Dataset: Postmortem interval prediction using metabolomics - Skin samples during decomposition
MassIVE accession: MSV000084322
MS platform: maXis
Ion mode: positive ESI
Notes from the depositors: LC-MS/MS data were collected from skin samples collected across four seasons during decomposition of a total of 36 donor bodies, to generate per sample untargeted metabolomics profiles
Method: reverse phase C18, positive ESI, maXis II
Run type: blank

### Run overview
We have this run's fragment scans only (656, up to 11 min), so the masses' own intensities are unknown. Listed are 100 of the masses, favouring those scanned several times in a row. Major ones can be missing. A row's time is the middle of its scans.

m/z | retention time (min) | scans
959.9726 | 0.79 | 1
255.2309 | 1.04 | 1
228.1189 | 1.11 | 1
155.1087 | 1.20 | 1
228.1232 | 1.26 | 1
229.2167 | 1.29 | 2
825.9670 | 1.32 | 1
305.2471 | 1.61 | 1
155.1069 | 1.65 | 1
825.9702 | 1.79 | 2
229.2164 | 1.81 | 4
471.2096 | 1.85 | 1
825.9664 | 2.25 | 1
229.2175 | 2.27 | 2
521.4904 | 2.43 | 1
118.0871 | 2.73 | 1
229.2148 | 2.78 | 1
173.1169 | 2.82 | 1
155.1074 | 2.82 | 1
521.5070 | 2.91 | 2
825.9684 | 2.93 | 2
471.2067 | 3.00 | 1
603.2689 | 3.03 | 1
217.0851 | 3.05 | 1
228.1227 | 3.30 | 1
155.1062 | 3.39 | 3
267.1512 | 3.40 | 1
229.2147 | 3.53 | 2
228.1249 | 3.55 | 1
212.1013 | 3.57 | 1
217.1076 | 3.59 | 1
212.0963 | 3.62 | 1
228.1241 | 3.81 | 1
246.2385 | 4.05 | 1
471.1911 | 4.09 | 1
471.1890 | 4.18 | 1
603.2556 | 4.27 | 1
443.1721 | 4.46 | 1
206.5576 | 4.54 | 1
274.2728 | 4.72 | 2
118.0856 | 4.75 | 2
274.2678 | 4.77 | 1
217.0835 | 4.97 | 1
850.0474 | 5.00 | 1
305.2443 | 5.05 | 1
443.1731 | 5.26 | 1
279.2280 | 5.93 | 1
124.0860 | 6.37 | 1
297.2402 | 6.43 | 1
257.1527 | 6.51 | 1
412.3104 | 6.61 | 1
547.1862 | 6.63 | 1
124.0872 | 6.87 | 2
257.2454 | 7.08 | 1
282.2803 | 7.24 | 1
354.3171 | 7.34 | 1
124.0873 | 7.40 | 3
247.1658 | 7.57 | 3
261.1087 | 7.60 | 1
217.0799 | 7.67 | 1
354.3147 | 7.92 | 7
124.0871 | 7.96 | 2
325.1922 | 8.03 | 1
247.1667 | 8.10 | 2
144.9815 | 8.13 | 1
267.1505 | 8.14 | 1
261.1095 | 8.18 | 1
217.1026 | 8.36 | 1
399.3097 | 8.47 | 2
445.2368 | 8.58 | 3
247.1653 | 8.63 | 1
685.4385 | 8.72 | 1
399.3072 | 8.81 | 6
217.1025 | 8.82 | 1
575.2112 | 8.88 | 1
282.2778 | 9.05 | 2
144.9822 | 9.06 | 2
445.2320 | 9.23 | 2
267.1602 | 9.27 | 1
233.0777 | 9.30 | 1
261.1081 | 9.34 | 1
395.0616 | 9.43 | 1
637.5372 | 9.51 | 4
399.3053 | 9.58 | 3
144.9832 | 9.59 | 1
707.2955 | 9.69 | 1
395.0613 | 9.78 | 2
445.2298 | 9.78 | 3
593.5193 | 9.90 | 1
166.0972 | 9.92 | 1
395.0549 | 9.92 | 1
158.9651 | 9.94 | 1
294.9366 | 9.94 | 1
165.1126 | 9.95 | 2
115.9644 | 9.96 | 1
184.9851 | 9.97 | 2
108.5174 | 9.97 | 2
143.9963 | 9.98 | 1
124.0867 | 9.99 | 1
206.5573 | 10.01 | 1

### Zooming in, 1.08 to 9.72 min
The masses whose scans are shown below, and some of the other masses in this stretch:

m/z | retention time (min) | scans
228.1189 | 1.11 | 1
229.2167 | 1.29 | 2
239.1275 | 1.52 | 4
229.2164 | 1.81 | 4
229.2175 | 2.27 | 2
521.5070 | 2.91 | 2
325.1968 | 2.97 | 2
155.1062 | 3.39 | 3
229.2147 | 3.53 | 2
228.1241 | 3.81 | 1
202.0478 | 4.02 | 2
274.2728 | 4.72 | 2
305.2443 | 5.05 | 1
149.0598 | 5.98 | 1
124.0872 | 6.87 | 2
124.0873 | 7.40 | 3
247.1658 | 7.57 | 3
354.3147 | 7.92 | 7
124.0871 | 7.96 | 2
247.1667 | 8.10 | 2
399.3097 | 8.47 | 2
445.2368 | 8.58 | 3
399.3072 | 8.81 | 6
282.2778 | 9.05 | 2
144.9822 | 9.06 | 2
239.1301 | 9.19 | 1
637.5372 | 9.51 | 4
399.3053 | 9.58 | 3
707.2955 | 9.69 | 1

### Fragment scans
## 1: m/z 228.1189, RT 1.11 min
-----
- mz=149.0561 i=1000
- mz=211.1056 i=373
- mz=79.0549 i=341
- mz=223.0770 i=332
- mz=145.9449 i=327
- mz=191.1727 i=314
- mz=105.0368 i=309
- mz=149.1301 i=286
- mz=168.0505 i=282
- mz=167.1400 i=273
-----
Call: By mass alone: 79.0549 C6H7+.

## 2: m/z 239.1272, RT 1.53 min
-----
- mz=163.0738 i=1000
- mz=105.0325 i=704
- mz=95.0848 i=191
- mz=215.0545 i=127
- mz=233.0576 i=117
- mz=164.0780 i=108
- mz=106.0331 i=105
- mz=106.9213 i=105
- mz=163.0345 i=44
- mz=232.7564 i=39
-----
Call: C13H19O4+; most likely C13H18O4 as [M+H]+. No structure assigned. Likely class: Benzene and substituted derivatives.
Structure candidates for C13H18O4 [M+H]+, most likely first:
1-(2-hydroxypropoxy)propan-2-yl benzoate, CC(O)COCC(C)OC(=O)c1ccccc1 (0.19)
1-(1-hydroxypropan-2-yloxy)propan-2-yl benzoate, CC(CO)OCC(C)OC(=O)c1ccccc1 (0.09)
2-(2-hydroxypropoxy)propyl benzoate, CC(O)COC(C)COC(=O)c1ccccc1 (0.08)
3-(3-hydroxypropoxy)propyl benzoate, O=C(OCCCOCCCO)c1ccccc1 (0.06)
2-(1-hydroxypropan-2-yloxy)propyl benzoate, CC(CO)OC(C)COC(=O)c1ccccc1 (0.04)
other (0.54)

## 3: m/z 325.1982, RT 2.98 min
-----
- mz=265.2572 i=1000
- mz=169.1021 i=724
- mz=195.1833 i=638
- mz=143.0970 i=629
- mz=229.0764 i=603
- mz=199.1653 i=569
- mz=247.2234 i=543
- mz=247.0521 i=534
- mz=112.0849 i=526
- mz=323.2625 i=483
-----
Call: Unassigned.

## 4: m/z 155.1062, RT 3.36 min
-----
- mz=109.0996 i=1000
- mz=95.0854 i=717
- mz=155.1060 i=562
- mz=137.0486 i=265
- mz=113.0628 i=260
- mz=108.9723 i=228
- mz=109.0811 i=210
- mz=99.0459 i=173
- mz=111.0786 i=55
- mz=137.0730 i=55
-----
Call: Assigned product ions: 109.0996 C8H13+, 99.0459 C5H7O2+, 95.0854 C7H11+. C9H15O2+; most likely C9H14O2 as [M+H]+. No structure assigned.
Structure candidates for C9H14O2 [M+H]+, most likely first:
5-pentyl-3H-furan-2-one, CCCCCC1=CCC(=O)O1 (0.27)
CC1=C(O)C(=O)CC(C)(C)C1 (0.03)
other (0.70)

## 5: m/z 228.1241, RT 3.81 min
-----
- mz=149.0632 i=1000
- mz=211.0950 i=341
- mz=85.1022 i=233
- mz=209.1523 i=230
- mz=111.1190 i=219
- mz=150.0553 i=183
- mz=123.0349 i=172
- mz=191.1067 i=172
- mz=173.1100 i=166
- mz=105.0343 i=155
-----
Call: Tentative composition C11H18NO4+. This ion alone may not settle the call. Some main peaks are unassigned, so the spectrum may be mixed.

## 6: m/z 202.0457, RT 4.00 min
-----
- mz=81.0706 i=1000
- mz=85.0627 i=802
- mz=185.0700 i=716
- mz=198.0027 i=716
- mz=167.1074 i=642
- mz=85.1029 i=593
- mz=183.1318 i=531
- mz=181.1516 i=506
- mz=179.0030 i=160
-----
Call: No annotation.

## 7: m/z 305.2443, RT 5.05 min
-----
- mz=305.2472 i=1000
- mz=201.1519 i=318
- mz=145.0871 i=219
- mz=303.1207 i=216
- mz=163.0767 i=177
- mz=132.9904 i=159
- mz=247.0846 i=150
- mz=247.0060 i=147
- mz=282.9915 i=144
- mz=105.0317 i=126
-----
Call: The ion is C18H34NaO2+. This ion alone may not settle the call. Some main peaks are unassigned, so the spectrum may be mixed.

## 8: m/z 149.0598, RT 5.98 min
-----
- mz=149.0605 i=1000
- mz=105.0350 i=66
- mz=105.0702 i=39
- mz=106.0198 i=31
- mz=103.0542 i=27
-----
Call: Peaks explained: 105.0702 C8H9+, 105.0350 C7H5O+. The ion is C9H9O2+. Possibly formed in the source.

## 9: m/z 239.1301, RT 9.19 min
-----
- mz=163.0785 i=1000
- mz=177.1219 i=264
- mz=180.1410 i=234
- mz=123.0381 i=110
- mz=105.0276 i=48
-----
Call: Tentative composition C13H19O4+. This scan alone may not settle the call. Some main peaks are unassigned, so the spectrum may be mixed.

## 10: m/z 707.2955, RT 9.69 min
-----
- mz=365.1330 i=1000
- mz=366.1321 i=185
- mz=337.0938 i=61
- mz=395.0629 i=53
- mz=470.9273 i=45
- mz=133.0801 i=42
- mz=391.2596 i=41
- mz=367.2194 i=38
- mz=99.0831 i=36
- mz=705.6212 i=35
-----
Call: Candidate ion formulas, none certain: C37H47N4O6S2+ 0.08.

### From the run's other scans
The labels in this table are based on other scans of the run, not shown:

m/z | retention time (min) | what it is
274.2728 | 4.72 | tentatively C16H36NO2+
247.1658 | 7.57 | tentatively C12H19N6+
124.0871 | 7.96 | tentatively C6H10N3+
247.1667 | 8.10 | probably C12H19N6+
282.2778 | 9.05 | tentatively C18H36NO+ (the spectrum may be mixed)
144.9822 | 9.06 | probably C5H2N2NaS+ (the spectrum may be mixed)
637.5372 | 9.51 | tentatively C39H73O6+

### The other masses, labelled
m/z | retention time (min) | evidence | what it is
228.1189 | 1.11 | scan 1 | no label
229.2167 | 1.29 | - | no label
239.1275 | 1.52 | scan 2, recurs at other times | probably C13H18O4 [M+H]+ (perhaps background, or a peak's tail)
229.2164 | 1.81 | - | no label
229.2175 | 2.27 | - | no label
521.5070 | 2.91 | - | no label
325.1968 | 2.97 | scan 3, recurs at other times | no label (perhaps background, or a peak's tail)
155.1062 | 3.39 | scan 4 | probably C9H14O2 [M+H]+
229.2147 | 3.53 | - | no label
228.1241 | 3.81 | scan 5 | tentatively C11H18NO4+ (the spectrum may be mixed)
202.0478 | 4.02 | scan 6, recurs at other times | no label (perhaps background, or a peak's tail)
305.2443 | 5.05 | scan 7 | probably C18H34NaO2+ (the spectrum may be mixed)
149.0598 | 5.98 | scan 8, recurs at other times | C9H9O2+ (perhaps background, or a peak's tail)
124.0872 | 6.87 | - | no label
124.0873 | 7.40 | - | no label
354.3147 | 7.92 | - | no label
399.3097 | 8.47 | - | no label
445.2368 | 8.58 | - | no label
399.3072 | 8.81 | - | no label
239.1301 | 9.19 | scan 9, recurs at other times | tentatively C13H19O4+ (the spectrum may be mixed) (perhaps background, or a peak's tail)
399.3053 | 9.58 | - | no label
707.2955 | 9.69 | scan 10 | no label